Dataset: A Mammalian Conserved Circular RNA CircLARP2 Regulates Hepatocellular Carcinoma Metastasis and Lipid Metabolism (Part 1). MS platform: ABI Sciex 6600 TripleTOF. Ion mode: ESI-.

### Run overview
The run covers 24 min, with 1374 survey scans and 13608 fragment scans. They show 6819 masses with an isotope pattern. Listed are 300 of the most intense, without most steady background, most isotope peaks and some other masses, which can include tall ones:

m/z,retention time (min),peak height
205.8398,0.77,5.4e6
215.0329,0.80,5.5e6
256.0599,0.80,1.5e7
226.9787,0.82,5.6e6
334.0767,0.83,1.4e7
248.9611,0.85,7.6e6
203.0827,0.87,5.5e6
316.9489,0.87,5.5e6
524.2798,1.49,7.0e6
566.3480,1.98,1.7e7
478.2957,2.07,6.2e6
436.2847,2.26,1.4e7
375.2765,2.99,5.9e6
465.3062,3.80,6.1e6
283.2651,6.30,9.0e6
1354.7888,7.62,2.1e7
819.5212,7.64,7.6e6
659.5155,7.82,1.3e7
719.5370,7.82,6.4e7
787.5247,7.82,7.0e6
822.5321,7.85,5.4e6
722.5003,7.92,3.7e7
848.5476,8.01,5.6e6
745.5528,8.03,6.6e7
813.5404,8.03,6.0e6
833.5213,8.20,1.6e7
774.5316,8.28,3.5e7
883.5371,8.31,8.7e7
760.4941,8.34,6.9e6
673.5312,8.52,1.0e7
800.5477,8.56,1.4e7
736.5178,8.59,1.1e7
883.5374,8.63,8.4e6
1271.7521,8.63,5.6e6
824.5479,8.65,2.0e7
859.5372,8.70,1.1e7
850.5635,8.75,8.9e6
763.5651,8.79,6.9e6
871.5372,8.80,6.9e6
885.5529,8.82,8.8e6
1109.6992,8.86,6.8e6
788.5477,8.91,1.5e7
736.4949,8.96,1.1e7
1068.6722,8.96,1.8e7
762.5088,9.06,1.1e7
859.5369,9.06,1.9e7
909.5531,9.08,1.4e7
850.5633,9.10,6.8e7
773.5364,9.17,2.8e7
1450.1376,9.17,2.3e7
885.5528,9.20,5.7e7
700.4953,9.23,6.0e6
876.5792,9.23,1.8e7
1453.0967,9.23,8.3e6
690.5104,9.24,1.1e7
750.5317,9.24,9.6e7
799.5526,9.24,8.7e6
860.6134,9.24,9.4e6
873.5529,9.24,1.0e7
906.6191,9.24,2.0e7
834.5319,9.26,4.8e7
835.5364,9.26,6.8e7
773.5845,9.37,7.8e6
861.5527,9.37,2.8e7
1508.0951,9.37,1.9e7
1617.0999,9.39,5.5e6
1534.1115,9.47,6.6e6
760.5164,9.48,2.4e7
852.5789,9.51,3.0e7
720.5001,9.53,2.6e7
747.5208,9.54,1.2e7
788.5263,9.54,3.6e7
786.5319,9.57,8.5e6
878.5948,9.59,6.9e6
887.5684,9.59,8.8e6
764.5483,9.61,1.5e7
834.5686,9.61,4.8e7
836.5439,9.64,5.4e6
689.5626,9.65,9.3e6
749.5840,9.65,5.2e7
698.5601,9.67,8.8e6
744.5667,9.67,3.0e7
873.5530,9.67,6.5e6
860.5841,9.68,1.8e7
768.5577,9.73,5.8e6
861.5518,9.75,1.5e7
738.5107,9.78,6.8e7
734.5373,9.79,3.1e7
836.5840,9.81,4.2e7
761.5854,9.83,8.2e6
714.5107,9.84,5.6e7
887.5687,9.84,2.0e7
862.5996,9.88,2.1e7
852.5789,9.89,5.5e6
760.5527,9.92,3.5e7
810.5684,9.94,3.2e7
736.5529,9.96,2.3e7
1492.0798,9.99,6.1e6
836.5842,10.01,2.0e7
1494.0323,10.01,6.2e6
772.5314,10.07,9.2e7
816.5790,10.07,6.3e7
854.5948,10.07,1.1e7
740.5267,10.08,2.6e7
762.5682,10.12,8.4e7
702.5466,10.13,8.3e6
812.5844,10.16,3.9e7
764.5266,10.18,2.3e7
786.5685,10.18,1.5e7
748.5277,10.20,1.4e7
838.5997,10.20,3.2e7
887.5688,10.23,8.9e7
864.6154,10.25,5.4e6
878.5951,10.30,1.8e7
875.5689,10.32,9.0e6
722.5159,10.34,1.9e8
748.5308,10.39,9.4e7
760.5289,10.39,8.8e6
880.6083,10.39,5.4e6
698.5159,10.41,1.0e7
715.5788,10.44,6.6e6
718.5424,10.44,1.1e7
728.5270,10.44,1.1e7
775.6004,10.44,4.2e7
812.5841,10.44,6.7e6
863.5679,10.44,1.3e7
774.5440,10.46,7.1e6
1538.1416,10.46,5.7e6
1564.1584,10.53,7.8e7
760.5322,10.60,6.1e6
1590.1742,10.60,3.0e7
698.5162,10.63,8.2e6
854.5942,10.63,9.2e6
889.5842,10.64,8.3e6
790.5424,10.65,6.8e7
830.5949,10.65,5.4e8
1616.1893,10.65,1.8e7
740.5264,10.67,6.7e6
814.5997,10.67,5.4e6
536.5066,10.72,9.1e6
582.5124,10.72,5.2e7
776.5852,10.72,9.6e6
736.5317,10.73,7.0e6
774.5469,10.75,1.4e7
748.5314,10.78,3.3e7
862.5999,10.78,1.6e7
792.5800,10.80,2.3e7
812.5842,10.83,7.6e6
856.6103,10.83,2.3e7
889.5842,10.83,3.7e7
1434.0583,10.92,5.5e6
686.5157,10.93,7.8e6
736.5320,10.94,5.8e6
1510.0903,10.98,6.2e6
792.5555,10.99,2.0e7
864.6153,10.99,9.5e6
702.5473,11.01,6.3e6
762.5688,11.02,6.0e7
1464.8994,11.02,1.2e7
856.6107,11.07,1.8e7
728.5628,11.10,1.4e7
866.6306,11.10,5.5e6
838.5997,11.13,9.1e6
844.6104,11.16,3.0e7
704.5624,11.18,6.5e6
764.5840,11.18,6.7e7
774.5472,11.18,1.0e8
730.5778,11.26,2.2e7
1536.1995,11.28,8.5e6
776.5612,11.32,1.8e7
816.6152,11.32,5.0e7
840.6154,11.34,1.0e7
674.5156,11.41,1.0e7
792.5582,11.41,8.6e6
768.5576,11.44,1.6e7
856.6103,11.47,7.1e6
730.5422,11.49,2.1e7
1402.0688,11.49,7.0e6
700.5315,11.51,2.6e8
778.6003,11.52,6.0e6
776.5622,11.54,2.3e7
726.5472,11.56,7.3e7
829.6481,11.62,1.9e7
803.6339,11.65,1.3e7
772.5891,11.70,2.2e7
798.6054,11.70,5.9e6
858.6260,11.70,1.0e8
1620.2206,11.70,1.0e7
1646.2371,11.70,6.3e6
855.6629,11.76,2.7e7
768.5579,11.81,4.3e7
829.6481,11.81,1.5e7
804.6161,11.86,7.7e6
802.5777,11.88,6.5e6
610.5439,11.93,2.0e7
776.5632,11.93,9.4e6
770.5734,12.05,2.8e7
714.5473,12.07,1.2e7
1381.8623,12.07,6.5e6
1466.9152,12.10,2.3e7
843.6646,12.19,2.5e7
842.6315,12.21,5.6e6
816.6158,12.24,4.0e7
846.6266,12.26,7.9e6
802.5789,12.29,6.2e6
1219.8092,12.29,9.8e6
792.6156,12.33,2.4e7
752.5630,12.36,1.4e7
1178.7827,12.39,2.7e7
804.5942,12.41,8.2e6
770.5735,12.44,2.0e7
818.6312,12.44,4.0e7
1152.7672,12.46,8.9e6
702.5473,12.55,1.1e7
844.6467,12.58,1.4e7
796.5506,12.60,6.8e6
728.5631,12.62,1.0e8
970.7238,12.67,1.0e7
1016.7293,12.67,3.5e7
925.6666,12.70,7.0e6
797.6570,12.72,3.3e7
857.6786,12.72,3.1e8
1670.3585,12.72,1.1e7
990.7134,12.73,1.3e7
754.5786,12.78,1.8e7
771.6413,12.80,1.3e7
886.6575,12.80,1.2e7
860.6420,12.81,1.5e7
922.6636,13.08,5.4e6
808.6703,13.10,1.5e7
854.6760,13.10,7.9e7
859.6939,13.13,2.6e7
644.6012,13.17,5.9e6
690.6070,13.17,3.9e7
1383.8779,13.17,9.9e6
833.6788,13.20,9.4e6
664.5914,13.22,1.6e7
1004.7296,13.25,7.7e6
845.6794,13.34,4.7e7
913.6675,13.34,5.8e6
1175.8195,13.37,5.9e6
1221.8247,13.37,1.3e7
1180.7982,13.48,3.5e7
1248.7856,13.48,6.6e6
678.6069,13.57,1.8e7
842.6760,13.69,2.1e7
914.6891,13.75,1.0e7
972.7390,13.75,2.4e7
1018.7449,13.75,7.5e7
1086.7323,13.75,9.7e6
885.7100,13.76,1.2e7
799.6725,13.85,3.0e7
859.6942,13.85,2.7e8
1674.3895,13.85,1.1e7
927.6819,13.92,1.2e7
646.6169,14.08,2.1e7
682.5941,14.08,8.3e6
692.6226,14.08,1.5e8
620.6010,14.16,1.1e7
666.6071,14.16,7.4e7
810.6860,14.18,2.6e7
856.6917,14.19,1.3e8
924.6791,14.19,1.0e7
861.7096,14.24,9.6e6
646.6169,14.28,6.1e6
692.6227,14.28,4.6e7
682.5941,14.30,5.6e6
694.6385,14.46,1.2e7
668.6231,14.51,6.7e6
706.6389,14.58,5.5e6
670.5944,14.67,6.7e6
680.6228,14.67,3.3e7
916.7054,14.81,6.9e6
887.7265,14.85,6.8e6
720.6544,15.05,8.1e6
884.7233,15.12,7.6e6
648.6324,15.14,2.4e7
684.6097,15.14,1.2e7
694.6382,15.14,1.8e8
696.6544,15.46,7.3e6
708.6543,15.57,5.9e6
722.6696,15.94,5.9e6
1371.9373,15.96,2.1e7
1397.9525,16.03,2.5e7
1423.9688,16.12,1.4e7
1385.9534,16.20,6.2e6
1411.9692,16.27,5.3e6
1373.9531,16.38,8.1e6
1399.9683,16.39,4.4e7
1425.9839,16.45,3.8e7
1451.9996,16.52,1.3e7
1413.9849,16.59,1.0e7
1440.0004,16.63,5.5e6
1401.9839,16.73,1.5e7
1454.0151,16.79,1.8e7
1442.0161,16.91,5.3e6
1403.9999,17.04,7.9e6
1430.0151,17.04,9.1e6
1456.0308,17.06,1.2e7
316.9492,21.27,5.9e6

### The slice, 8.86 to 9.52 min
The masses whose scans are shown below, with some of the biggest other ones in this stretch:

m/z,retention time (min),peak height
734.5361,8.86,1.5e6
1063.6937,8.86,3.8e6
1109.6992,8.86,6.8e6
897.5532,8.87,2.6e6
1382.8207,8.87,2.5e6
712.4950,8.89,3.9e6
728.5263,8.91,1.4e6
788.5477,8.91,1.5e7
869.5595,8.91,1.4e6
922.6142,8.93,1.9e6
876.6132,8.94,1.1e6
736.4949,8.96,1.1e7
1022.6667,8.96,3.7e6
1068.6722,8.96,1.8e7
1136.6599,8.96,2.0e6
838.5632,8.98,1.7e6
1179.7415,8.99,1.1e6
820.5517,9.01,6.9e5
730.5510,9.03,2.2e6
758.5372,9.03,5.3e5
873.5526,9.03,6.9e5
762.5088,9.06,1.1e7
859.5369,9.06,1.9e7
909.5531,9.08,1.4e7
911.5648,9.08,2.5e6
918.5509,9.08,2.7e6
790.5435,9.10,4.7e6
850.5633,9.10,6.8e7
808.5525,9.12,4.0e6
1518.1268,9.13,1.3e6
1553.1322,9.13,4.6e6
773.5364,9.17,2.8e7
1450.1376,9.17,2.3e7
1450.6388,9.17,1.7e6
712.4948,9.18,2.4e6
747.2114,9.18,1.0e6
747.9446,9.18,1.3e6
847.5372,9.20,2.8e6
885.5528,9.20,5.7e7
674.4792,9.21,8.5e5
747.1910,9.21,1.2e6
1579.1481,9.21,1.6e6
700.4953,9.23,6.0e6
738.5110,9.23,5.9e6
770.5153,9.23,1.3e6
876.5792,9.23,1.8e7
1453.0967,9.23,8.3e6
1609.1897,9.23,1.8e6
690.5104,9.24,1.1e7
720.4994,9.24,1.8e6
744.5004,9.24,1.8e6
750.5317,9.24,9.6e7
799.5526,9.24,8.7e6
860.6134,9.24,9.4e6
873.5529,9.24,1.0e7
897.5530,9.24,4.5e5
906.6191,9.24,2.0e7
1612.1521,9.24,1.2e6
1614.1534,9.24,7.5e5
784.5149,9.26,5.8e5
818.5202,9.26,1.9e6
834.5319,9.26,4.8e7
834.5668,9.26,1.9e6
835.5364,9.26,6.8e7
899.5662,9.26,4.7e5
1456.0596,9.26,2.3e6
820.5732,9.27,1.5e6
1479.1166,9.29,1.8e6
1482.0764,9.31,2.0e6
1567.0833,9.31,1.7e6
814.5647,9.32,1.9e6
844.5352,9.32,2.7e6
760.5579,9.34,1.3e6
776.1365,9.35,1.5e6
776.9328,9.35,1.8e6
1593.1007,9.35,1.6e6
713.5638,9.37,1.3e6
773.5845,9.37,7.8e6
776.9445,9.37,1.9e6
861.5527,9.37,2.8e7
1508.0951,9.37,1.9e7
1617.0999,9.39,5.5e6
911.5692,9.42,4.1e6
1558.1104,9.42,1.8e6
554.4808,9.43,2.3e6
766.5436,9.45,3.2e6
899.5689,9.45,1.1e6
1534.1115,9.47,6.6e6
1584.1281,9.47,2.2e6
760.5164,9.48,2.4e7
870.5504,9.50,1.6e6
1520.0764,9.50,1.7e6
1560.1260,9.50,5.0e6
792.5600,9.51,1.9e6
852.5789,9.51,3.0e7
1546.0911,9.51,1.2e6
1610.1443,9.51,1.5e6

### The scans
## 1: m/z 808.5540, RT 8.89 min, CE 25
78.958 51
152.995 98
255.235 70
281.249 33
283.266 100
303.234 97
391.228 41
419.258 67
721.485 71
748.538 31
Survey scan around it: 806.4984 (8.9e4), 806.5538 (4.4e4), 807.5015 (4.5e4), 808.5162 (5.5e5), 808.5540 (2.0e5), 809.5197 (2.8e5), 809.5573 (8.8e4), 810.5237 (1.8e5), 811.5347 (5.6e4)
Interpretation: Likely formula C44H78NO7P ([M+HCOO]-, ion C45H79NO9P-). Class: Glycerophospholipids. A better scan would help confirm this. The spectrum may be mixed.
Annotated peaks:
152.995: C3H6O5P-
255.235: C16H31O2-
281.249: C18H33O2-
283.266: C18H35O2-
303.234: C20H31O2-
391.228: C26H31O3-
419.258: C21H40O6P-
721.485: C41H70O8P-

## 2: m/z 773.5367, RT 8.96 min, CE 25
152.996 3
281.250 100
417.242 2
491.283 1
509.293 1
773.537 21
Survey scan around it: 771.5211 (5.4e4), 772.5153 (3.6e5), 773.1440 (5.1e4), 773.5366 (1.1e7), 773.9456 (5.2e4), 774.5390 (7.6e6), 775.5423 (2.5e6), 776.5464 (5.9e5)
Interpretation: Level 3: PG 18:1_18:1 | C42H79O10P | [M-H]-. Chain lengths come from the fragments; sn-positions and double-bond positions are open.
Annotated peaks:
281.250: C18H33O2-
773.537: C42H78O10P- precursor

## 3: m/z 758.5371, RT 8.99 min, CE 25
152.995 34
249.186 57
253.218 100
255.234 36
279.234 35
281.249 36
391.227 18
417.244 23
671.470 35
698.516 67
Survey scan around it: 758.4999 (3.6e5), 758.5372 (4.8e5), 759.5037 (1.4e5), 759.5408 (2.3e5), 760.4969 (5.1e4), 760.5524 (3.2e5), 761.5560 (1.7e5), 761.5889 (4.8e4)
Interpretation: Precursor ion composition C41H77NO9P-; no structure assigned.
Annotated peaks:
152.995: C3H6O5P-
249.186: C16H25O2-
253.218: C16H29O2-
255.234: C16H31O2-
279.234: C18H31O2-
281.249: C18H33O2-
391.227: C19H36O6P-
417.244: C21H38O6P-
671.470: C37H68O8P-
698.516: C39H73NO7P-

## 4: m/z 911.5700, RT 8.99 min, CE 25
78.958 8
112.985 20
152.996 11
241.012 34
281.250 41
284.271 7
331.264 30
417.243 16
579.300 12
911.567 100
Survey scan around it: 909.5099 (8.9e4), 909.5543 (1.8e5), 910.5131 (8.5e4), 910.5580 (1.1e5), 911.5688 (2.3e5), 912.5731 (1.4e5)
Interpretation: [M-H]- of PI 18:1_22:4, C49H85O13P (rule-based lipid annotation). Chain lengths come from the fragments; sn-positions and double-bond positions are open.
Annotated peaks:
152.996: C3H6O5P-
241.012: C6H10O8P-
281.250: C18H33O2-
417.243: C21H38O6P-
911.567: C49H84O13P- precursor

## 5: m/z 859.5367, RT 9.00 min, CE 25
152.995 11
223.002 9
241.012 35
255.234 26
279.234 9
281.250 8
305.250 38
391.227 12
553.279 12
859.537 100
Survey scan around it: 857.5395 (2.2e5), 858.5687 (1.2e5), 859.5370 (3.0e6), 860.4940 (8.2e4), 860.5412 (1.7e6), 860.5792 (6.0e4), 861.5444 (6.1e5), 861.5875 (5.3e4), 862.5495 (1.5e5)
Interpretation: The fragments point to phosphatidylinositol: PI 16:0_20:3, C45H81O13P, [M-H]-. Chain lengths come from the fragments; sn-positions and double-bond positions are open.
Annotated peaks:
223.002: C6H8O7P-
241.012: C6H10O8P-
255.234: C16H31O2-
279.234: C18H31O2-
281.250: C18H33O2-
305.250: C20H33O2-
391.227: C19H36O6P-
553.279: C25H46O11P-
859.537: C45H80O13P- precursor

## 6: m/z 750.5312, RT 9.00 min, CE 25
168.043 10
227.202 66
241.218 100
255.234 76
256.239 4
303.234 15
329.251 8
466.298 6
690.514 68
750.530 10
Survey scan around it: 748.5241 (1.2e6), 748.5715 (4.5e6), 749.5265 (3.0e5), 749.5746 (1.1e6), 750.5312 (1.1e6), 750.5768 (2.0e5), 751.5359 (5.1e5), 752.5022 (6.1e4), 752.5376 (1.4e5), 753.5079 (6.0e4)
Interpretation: Lipid: PC 30:0 (C38H76NO8P, [M+HCOO]-).
Annotated peaks:
168.043: C4H11NO4P-
227.202: C14H27O2-
241.218: C15H29O2-
255.234: C16H31O2-
303.234: C20H31O2-
750.530: C39H77NO10P- precursor

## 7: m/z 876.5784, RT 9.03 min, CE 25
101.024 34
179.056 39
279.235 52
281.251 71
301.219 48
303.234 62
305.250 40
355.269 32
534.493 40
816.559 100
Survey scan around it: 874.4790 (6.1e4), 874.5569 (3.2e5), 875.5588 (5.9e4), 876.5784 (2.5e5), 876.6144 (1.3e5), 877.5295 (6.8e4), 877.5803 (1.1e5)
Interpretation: [M+HCOO]- of PC 20:3_20:4, C48H82NO8P (rule-based lipid annotation). Chain lengths come from the fragments; sn-positions and double-bond positions are open.
Annotated peaks:
179.056: C6H11O6-
301.219: C20H29O2-
303.234: C20H31O2-
305.250: C20H33O2-
816.559: C47H79NO8P-

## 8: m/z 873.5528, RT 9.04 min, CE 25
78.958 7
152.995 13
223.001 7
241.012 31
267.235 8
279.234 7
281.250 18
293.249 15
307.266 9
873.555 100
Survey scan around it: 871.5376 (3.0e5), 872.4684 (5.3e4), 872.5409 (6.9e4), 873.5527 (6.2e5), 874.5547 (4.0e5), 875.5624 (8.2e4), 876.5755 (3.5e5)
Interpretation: Level 3: PI 37:3 | C46H83O13P | [M-H]-. Only the total of carbons and double bonds is known.
Annotated peaks:
223.001: C6H8O7P-
241.012: C6H10O8P-
267.235: C17H31O2-
279.234: C18H31O2-
281.250: C18H33O2-
293.249: C19H33O2-
307.266: C20H35O2-
873.555: C46H82O13P- precursor

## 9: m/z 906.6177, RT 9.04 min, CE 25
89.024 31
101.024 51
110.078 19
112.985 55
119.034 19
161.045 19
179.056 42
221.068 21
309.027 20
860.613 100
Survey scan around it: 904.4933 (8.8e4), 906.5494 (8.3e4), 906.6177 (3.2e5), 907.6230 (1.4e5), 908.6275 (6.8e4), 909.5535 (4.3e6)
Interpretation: Ion formula C47H88NO15-; adduct and structure open. Class: Sphingolipids.
Annotated peaks:
101.024: C4H5O3-
179.056: C6H11O6-
221.068: C8H13O7-
309.027: C13H9O9-
860.613: C46H86NO13-

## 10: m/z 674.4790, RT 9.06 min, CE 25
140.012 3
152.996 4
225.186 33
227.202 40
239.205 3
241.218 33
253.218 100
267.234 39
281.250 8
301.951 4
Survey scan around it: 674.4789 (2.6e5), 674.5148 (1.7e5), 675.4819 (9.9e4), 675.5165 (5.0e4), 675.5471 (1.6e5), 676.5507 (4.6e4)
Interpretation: [M-H]- of PE 31:1, C36H70NO8P (rule-based lipid annotation).
Annotated peaks:
152.996: C3H6O5P-
225.186: C14H25O2-
227.202: C14H27O2-
241.218: C15H29O2-
253.218: C16H29O2-
267.234: C17H31O2-
281.250: C18H33O2-

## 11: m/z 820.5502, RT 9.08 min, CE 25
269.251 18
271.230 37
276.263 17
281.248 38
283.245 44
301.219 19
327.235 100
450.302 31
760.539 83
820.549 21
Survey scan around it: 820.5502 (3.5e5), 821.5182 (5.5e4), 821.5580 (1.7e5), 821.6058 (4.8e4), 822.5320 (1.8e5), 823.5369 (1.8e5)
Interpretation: Best ion formula, uncertain: C46H79NO9P-.
Annotated peaks:
271.230: C19H29N-•
301.219: C20H29O2-
327.235: C22H31O2-
450.302: C29H40NO3-
820.549: C46H79NO9P- precursor

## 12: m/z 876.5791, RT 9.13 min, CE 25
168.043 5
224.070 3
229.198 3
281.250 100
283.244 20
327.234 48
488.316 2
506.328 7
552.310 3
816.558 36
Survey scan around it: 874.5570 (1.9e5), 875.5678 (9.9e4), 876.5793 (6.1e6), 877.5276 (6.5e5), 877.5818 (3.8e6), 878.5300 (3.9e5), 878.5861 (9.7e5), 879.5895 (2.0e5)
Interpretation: [M+HCOO]- of PC 18:1_22:6, C48H82NO8P (rule-based lipid annotation). Double-bond positions are not determined.
Annotated peaks:
281.250: C18H33O2-
283.244: C21H31-
327.234: C22H31O2-
816.558: C47H79NO8P-

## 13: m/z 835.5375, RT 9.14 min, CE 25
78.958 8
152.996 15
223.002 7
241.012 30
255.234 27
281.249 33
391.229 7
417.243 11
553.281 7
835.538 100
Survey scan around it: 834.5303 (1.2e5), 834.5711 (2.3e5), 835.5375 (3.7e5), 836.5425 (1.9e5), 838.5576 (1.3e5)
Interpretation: Level 3: PI 16:0_18:1 | C43H81O13P | [M-H]-.
Annotated peaks:
152.996: C3H6O5P-
223.002: C6H8O7P-
241.012: C6H10O8P-
255.234: C16H31O2-
281.249: C18H33O2-
391.229: C26H31O3-
417.243: C21H38O6P-
553.281: C25H46O11P-
835.538: C43H80O13P- precursor

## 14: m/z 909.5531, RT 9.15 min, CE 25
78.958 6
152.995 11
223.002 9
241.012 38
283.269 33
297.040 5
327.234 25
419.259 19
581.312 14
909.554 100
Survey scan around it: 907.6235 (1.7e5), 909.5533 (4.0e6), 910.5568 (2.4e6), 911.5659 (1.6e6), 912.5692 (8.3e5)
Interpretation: Lipid PI 40:6 (C49H83O13P, [M-H]-), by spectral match. Belongs to phosphatidylinositol.
Annotated peaks:
152.995: C3H6O5P-
223.002: C6H8O7P-
241.012: C6H10O8P-
297.040: C9H14O9P-
327.234: C22H31O2-
419.259: C21H40O6P-
581.312: C27H50O11P-
909.554: C49H82O13P- precursor

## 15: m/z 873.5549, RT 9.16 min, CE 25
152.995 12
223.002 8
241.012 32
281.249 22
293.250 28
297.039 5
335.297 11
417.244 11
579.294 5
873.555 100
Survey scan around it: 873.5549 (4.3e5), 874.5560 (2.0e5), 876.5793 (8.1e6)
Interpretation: Lipid: PI 18:1_19:2 (C46H83O13P, [M-H]-). Chain lengths come from the fragments; sn-positions and double-bond positions are open.
Annotated peaks:
223.002: C6H8O7P-
241.012: C6H10O8P-
281.249: C18H33O2-
293.250: C19H33O2-
297.039: C9H14O9P-
335.297: C22H39O2-
417.244: C21H38O6P-
873.555: C46H82O13P- precursor

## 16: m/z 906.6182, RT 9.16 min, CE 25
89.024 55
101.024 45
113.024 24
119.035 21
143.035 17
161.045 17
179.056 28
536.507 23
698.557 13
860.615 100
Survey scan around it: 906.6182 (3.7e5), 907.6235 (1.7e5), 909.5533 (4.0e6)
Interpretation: Ion formula C47H88NO15-; adduct and structure open. Class: Sphingolipids.
Annotated peaks:
119.035: C4H7O4-
143.035: C6H7O4-
161.045: C6H9O5-
179.056: C6H11O6-
536.507: C34H66NO3-
860.615: C46H86NO13-

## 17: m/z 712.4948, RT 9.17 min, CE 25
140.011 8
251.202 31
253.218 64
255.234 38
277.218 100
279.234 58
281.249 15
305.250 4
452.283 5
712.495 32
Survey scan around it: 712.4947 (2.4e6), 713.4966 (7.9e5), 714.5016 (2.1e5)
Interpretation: PE 34:3, C39H72NO8P, [M-H]-; phosphatidylethanolamine by its class-specific fragments. Sum composition; the individual chains are not resolved.
Annotated peaks:
140.011: C2H7NO4P-
251.202: C16H27O2-
253.218: C16H29O2-
255.234: C16H31O2-
277.218: C18H29O2-
279.234: C18H31O2-
281.249: C18H33O2-
712.495: C39H71NO8P- precursor

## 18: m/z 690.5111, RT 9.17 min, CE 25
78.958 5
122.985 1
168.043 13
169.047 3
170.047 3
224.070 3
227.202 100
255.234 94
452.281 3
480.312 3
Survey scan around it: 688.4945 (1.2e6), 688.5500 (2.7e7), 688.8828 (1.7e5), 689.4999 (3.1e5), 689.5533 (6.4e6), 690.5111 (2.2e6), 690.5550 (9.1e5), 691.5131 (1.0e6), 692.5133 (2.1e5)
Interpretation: Likely formula C37H74NO8P ([M-H]-, ion C37H73NO8P-). Class: Glycerophospholipids.
Annotated peaks:
168.043: C4H11NO4P-
227.202: C14H27O2-
255.234: C16H31O2-

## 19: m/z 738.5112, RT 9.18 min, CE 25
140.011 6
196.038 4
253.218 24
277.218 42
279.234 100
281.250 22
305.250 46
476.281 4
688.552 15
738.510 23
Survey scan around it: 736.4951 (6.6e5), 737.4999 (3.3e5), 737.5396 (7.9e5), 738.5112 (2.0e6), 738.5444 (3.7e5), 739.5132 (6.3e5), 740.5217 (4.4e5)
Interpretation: phosphatidylethanolamine; PE 18:2_18:2; C41H74NO8P; [M-H]-.
Annotated peaks:
140.011: C2H7NO4P-
253.218: C16H29O2-
277.218: C18H29O2-
279.234: C18H31O2-
281.250: C18H33O2-
305.250: C20H33O2-
738.510: C41H73NO8P- precursor

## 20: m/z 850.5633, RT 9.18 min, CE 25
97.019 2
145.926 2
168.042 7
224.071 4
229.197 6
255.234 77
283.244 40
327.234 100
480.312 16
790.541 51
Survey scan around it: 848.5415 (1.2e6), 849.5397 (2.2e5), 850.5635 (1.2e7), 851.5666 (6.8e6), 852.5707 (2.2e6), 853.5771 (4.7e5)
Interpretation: Fragments are those of a phosphatidylcholine. Mass fits PC 16:0_22:6, C46H80NO8P, as [M+HCOO]-. Double-bond positions are not determined.
Annotated peaks:
224.071: C7H15NO5P-
229.197: C17H25-
255.234: C16H31O2-
283.244: C21H31-
327.234: C22H31O2-
790.541: C45H77NO8P-

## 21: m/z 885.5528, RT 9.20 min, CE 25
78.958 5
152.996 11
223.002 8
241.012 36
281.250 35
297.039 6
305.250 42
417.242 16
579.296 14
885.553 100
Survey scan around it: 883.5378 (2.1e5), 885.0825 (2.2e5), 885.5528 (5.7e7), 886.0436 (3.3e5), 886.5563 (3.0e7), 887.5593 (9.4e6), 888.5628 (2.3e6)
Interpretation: [M-H]- of PI 18:1_20:3, C47H83O13P (rule-based lipid annotation). Chain lengths come from the fragments; sn-positions and double-bond positions are open.
Annotated peaks:
152.996: C3H6O5P-
223.002: C6H8O7P-
241.012: C6H10O8P-
281.250: C18H33O2-
297.039: C9H14O9P-
305.250: C20H33O2-
417.242: C21H38O6P-
579.296: C27H48O11P-
885.553: C47H82O13P- precursor

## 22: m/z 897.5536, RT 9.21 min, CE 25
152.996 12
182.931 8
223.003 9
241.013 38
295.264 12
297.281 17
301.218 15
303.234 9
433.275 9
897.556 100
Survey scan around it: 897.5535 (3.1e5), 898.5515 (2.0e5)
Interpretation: Lipid: PI 39:5 (C48H83O13P, [M-H]-).
Annotated peaks:
152.996: C3H6O5P-
241.013: C6H10O8P-
297.281: C19H37O2-
301.218: C20H29O2-
303.234: C20H31O2-
433.275: C29H37O3-
897.556: C48H82O13P- precursor

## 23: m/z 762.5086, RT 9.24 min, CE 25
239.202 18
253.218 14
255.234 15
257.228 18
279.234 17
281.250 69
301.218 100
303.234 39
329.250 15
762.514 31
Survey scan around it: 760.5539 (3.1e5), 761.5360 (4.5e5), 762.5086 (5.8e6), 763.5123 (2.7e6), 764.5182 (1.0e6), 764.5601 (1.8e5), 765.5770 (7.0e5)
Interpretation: phosphatidylethanolamine; PE 18:1_20:5; C43H74NO8P; [M-H]-.
Annotated peaks:
239.202: C15H27O2-
253.218: C16H29O2-
255.234: C16H31O2-
257.228: C19H29-
279.234: C18H31O2-
281.250: C18H33O2-
301.218: C20H29O2-
303.234: C20H31O2-
329.250: C22H33O2-
762.514: C43H73NO8P- precursor

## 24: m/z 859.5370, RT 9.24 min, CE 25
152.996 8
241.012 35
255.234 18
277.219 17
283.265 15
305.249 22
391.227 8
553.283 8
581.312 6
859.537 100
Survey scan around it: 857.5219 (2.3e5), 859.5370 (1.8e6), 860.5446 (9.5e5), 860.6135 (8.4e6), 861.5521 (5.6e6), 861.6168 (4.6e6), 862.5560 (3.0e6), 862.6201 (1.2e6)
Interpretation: [M-H]- of PI 36:3, C45H81O13P (rule-based lipid annotation). Sum composition; the individual chains are not resolved.
Annotated peaks:
152.996: C3H6O5P-
241.012: C6H10O8P-
255.234: C16H31O2-
277.219: C18H29O2-
283.265: C18H35O2-
305.249: C20H33O2-
391.227: C19H36O6P-
581.312: C27H50O11P-
859.537: C45H80O13P- precursor

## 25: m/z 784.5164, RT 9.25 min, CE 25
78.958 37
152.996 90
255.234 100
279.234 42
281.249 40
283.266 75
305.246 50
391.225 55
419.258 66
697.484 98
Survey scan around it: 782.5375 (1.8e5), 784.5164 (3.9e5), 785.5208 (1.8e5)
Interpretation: Elutes with scan 19, and the two masses fit one molecule, C41H74NO8P, as [M-H]- there and [M+HCOO]- here. Without that clue: Level 3: PS 36:3 | C42H76NO10P | [M-H]-.
Annotated peaks:
152.996: C3H6O5P-
255.234: C16H31O2-
279.234: C18H31O2-
281.249: C18H33O2-
419.258: C21H40O6P-
697.484: C39H70O8P-

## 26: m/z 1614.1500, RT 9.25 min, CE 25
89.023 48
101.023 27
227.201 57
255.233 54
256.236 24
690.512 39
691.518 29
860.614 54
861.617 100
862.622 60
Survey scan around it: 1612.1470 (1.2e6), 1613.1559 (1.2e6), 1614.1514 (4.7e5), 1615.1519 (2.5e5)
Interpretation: Best ion formula, uncertain: C92H163N2O16P2-. This ion alone may not settle the call. Much of the strong signal is not assigned to this ion.

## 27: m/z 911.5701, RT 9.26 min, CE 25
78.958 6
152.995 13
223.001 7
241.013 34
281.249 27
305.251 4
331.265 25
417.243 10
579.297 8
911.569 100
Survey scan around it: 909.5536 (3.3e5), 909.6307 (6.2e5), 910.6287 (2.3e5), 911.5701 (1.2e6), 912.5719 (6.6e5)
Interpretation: Lipid: PI 18:1_22:4 (C49H85O13P, [M-H]-). Double-bond positions are not determined.
Annotated peaks:
152.995: C3H6O5P-
223.001: C6H8O7P-
241.013: C6H10O8P-
281.249: C18H33O2-
331.265: C22H35O2-
417.243: C21H38O6P-
579.297: C27H48O11P-
911.569: C49H84O13P- precursor

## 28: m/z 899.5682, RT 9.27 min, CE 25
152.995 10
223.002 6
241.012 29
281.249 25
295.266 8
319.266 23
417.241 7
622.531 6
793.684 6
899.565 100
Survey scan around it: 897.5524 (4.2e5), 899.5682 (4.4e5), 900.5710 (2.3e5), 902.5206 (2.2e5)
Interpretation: Level 3: PI 18:1_21:3 | C48H85O13P | [M-H]-. Double-bond positions are not determined.
Annotated peaks:
223.002: C6H8O7P-
241.012: C6H10O8P-
281.249: C18H33O2-
295.266: C19H35O2-
319.266: C21H35O2-
899.565: C48H84O13P- precursor

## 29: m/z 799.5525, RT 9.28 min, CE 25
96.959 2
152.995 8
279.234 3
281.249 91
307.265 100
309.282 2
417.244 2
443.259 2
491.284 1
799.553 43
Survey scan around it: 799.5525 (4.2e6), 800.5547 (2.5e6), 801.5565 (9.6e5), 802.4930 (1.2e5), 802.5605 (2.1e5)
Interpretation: The fragments point to phosphatidylglycerol (or its isomer BMP): PG 18:1_20:2, C44H81O10P, [M-H]-. Double-bond positions are not determined.
Annotated peaks:
152.995: C3H6O5P-
281.249: C18H33O2-
307.265: C20H35O2-
799.553: C44H80O10P- precursor

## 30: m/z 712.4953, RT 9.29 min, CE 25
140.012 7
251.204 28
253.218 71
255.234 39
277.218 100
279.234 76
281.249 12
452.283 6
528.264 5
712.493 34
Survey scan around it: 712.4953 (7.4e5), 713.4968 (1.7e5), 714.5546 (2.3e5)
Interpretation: PE 34:3, C39H72NO8P, [M-H]-; phosphatidylethanolamine by its class-specific fragments.
Annotated peaks:
140.012: C2H7NO4P-
253.218: C16H29O2-
255.234: C16H31O2-
277.218: C18H29O2-
279.234: C18H31O2-
281.249: C18H33O2-
712.493: C39H71NO8P- precursor

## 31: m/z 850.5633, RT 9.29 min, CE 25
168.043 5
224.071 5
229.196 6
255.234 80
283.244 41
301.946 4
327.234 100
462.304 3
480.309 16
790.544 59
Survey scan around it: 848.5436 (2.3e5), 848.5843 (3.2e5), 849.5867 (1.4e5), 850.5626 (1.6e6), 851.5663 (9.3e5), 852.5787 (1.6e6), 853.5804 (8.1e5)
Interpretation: PC 16:0_22:6, C46H80NO8P, [M+HCOO]-; phosphatidylcholine by its class-specific fragments.
Annotated peaks:
168.043: C4H11NO4P-
224.071: C7H15NO5P-
229.196: C17H25-
255.234: C16H31O2-
283.244: C21H31-
327.234: C22H31O2-
790.544: C45H77NO8P-

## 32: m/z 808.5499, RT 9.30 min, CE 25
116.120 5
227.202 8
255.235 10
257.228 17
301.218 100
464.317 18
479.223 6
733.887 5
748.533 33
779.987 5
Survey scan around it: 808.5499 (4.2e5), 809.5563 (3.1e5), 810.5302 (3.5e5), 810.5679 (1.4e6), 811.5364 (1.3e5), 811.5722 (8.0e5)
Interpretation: Ion formula C45H79NO9P-; adduct and structure open. Class: Glycerophospholipids.
Annotated peaks:
227.202: C14H27O2-
257.228: C19H29-
301.218: C20H29O2-
464.317: C23H47NO6P-
479.223: C25H36O7P-

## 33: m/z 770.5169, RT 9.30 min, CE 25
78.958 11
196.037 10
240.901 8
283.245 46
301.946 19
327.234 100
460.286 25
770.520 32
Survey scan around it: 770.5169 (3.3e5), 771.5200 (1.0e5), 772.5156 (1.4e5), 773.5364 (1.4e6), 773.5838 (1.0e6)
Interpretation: Lipid PE O-40:9 (C45H74NO7P, [M-H]-); chains and positions are not fixed.
Annotated peaks:
327.234: C22H31O2-
770.520: C45H73NO7P- precursor

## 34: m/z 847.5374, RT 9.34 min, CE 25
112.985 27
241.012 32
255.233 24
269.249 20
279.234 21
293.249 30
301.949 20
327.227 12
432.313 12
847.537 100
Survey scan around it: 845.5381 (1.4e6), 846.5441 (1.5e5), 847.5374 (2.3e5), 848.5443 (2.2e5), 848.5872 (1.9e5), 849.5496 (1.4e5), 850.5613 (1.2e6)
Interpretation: Lipid: PI 35:2 (C44H81O13P, [M-H]-). Only the total of carbons and double bonds is known.
Annotated peaks:
255.233: C16H31O2-
269.249: C17H33O2-
279.234: C18H31O2-
293.249: C19H33O2-
847.537: C44H80O13P- precursor

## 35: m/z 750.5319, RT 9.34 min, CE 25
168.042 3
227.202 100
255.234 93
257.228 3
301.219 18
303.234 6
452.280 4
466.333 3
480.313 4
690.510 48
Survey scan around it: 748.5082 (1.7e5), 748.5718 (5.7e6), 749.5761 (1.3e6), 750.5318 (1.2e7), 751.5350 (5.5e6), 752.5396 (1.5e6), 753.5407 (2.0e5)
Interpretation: Fragments are those of a phosphatidylcholine. Mass fits PC 14:0_16:0, C38H76NO8P, as [M+HCOO]-.
Annotated peaks:
227.202: C14H27O2-
255.234: C16H31O2-
301.219: C20H29O2-
303.234: C20H31O2-
452.280: C21H43NO7P-
690.510: C37H73NO8P-

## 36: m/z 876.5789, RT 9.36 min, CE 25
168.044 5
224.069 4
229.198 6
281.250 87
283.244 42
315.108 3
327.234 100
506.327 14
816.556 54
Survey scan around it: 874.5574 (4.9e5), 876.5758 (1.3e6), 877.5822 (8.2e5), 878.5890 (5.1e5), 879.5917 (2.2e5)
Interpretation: Fragments are those of a phosphatidylcholine. Mass fits PC 18:1_22:6, C48H82NO8P, as [M+HCOO]-. Double-bond positions are not determined.
Annotated peaks:
168.044: C4H11NO4P-
281.250: C18H33O2-
283.244: C21H31-
327.234: C22H31O2-
506.327: C25H49NO7P-
816.556: C47H79NO8P-

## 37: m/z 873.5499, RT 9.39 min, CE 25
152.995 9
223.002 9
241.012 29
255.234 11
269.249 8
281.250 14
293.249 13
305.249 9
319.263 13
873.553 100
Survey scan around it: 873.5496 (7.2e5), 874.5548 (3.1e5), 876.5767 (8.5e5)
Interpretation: phosphatidylinositol; PI 37:3; C46H83O13P; [M-H]-. Sum composition; the individual chains are not resolved.
Annotated peaks:
223.002: C6H8O7P-
241.012: C6H10O8P-
255.234: C16H31O2-
269.249: C17H33O2-
281.250: C18H33O2-
293.249: C19H33O2-
305.249: C20H33O2-
873.553: C46H82O13P- precursor

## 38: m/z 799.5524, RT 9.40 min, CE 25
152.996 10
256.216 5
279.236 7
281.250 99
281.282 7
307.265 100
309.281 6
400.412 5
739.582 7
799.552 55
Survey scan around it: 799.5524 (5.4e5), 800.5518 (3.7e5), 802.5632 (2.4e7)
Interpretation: PG 18:1_20:2, C44H81O10P, [M-H]-; phosphatidylglycerol (or its isomer BMP) by its class-specific fragments. Double-bond positions are not determined.
Annotated peaks:
152.996: C3H6O5P-
281.250: C18H33O2-
307.265: C20H35O2-
309.281: C20H37O2-
799.552: C44H80O10P- precursor

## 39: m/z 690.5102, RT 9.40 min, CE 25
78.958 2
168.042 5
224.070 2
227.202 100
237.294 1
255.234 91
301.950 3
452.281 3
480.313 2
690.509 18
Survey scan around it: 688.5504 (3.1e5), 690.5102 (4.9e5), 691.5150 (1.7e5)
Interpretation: Comes out with scan 35, whose fragments include this mass, so it may be a piece broken off in the ion source. Going by this scan only: Likely formula C37H74NO8P ([M-H]-, ion C37H73NO8P-). Class: Glycerophospholipids.
Annotated peaks:
227.202: C14H27O2-
255.234: C16H31O2-
690.509: C37H73NO8P- precursor

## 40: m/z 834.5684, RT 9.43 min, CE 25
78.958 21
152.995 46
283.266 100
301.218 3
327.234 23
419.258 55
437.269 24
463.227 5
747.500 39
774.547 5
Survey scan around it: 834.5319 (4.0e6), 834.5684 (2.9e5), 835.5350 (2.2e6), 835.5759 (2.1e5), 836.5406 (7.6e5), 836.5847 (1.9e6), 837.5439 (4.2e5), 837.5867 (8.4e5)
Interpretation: Likely formula C47H82NO9P ([M-H]-, ion C47H81NO9P-).
Annotated peaks:
152.995: C3H6O5P-
283.266: C18H35O2-
327.234: C22H31O2-
419.258: C21H40O6P-
437.269: C21H42O7P-
463.227: C25H36O6P-
747.500: C43H72O8P-
774.547: C45H77NO7P-
Candidates for C47H82NO9P [M-H]-, with the chance of each:
CCCCCC=CCC=CCC=CCC=CCC=CCCC(=O)OC(COC(=O)CCCCCCCCCCCCCCCCC)COP(=O)(O)OCC(N)C(C)=O: 0.48
something else: 0.52

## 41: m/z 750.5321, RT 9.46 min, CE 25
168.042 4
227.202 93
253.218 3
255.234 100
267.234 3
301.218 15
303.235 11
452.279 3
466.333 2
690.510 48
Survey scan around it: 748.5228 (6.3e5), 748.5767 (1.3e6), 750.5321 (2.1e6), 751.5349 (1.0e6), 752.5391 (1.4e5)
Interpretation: [M+HCOO]- of PC 14:0_16:0, C38H76NO8P (rule-based lipid annotation).
Annotated peaks:
227.202: C14H27O2-
255.234: C16H31O2-
301.218: C20H29O2-
303.235: C20H31O2-
690.510: C37H73NO8P-

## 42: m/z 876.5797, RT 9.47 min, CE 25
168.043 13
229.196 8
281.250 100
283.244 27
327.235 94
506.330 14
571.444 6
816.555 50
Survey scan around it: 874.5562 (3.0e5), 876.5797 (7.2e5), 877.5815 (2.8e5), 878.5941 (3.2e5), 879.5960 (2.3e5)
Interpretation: PC 18:1_22:6, C48H82NO8P, [M+HCOO]-; phosphatidylcholine by its class-specific fragments.
Annotated peaks:
168.043: C4H11NO4P-
229.196: C17H25-
281.250: C18H33O2-
283.244: C21H31-
327.235: C22H31O2-
506.330: C32H44NO4-
816.555: C47H79NO8P-

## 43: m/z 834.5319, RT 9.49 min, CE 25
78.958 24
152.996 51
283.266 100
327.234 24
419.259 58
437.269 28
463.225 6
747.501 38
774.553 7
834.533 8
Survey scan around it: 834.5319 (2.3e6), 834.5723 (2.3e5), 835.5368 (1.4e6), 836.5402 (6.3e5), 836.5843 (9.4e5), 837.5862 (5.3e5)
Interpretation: Level 3: PS 18:0_22:6 | C46H78NO10P | [M-H]-.
Annotated peaks:
152.996: C3H6O5P-
327.234: C22H31O2-
419.259: C21H40O6P-
437.269: C21H42O7P-
747.501: C43H72O8P-
834.533: C46H77NO10P- precursor

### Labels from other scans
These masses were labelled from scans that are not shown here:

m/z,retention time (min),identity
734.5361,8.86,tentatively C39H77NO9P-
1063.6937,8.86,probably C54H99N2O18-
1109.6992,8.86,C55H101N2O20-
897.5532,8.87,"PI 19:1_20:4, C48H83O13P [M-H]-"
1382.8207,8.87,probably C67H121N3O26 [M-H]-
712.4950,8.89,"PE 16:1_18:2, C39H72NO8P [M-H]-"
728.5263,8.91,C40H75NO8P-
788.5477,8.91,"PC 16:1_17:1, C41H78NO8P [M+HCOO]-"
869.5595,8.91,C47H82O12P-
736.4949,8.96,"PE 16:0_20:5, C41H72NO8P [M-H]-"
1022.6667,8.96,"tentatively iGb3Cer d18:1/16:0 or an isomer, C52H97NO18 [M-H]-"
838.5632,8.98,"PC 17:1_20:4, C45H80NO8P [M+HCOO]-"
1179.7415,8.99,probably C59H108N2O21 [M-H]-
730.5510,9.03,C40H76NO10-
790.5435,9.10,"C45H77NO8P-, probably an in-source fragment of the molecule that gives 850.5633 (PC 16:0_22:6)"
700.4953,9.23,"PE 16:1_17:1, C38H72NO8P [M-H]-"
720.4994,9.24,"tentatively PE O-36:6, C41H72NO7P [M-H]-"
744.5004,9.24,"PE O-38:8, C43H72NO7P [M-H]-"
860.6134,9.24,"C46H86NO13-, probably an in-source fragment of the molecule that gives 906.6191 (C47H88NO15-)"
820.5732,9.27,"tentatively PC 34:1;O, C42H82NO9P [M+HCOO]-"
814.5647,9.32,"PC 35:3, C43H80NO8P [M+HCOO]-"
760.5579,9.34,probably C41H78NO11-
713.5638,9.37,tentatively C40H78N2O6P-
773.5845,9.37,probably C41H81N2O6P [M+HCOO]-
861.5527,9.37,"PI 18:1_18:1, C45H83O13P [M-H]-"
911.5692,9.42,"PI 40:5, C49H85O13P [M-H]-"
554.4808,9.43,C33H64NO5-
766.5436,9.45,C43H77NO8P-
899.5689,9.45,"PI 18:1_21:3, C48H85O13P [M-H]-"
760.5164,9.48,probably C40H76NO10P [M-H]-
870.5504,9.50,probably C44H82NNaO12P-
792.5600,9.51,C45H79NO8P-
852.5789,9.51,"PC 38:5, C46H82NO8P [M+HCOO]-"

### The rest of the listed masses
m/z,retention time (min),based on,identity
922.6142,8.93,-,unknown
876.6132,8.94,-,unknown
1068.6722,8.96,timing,probably [M+HCOO]- of the molecule that gives 1022.6667 (tentatively iGb3Cer d18:1/16:0 or an isomer)
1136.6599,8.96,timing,probably [M+CF3COO]- of the molecule that gives 1022.6667 (tentatively iGb3Cer d18:1/16:0 or an isomer)
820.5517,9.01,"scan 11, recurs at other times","tentatively C46H79NO9P- (perhaps background, or a peak's tail)"
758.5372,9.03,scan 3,C41H77NO9P-
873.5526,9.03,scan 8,"PI 37:3, C46H83O13P [M-H]-"
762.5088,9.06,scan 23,"PE 18:1_20:5, C43H74NO8P [M-H]-"
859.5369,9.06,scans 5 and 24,"PI 16:0_20:3, C45H81O13P [M-H]-"
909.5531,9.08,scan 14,"putatively PI 40:6, C49H83O13P [M-H]-"
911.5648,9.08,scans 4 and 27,"PI 18:1_22:4, C49H85O13P [M-H]-"
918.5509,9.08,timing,probably [M+HCOO+HCOONa]- of the molecule that gives 850.5633 (PC 16:0_22:6)
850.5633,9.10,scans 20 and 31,"PC 16:0_22:6, C46H80NO8P [M+HCOO]-"
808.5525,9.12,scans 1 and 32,probably C44H78NO7P [M+HCOO]- (the spectrum may be mixed)
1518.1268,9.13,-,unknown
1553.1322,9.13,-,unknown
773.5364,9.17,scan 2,"PG 18:1_18:1 or its isomer BMP, C42H79O10P [M-H]-"
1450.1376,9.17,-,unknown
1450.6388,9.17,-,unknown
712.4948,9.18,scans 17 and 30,"PE 34:3, C39H72NO8P [M-H]-"
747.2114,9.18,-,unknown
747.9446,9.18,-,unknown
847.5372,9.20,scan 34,"PI 35:2, C44H81O13P [M-H]-"
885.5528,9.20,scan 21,"PI 18:1_20:3, C47H83O13P [M-H]-"
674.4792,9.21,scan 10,"PE 31:1, C36H70NO8P [M-H]-"
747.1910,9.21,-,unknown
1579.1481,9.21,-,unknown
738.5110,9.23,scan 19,"PE 18:2_18:2, C41H74NO8P [M-H]-"
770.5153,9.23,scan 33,"PE O-40:9, C45H74NO7P [M-H]-"
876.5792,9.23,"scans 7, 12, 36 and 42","PC 20:3_20:4, C48H82NO8P [M+HCOO]-"
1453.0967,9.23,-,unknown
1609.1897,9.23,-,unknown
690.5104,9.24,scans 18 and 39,probably C37H74NO8P [M-H]-
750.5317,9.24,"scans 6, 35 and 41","PC 30:0, C38H76NO8P [M+HCOO]-"
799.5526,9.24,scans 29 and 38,"PG 18:1_20:2 or its isomer BMP, C44H81O10P [M-H]-"
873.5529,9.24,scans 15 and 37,"PI 18:1_19:2, C46H83O13P [M-H]-"
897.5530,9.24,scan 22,"PI 39:5, C48H83O13P [M-H]-"
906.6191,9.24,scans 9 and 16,C47H88NO15-
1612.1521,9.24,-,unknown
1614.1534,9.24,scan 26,tentatively C92H163N2O16P2- (the spectrum may be mixed)
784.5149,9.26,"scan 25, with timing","PS 36:3, C42H76NO10P [M-H]-, though it may just be [M+HCOO]- of the molecule that gives 738.5110 (PE 18:2_18:2)"
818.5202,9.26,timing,probably [M+HCOO+HCOONa]- of the molecule that gives 750.5317 (PC 30:0)
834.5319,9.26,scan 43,"PS 18:0_22:6, C46H78NO10P [M-H]-"
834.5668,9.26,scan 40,probably C47H82NO9P [M-H]-
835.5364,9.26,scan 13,"PI 16:0_18:1, C43H81O13P [M-H]-"
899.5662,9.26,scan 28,"PI 18:1_21:3, C48H85O13P [M-H]-"
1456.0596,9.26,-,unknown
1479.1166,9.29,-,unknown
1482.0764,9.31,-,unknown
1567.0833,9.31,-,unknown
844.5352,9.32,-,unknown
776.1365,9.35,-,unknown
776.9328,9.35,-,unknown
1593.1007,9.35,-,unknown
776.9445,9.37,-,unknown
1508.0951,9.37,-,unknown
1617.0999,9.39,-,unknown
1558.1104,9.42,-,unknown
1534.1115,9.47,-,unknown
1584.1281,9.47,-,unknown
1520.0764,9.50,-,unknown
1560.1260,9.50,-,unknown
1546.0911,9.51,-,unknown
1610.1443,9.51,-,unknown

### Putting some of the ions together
- At 8.96 min, 3 masses probably come from one molecule, tentatively iGb3Cer d18:1/16:0 or an isomer (C52H97NO18): 1022.6667 [M-H]-, 1068.6722 [M+HCOO]- and 1136.6599 [M+CF3COO]-.
- At 9.10 min, 3 masses probably come from one molecule, PC 16:0_22:6 (C46H80NO8P): 850.5633 [M+HCOO]-, 918.5509 [M+HCOO+HCOONa]- and 790.5435 fragment.
- At 9.24 min, 2 masses probably come from one molecule, PC 30:0 (C38H76NO8P): 750.5317 [M+HCOO]- and 818.5202 [M+HCOO+HCOONa]-.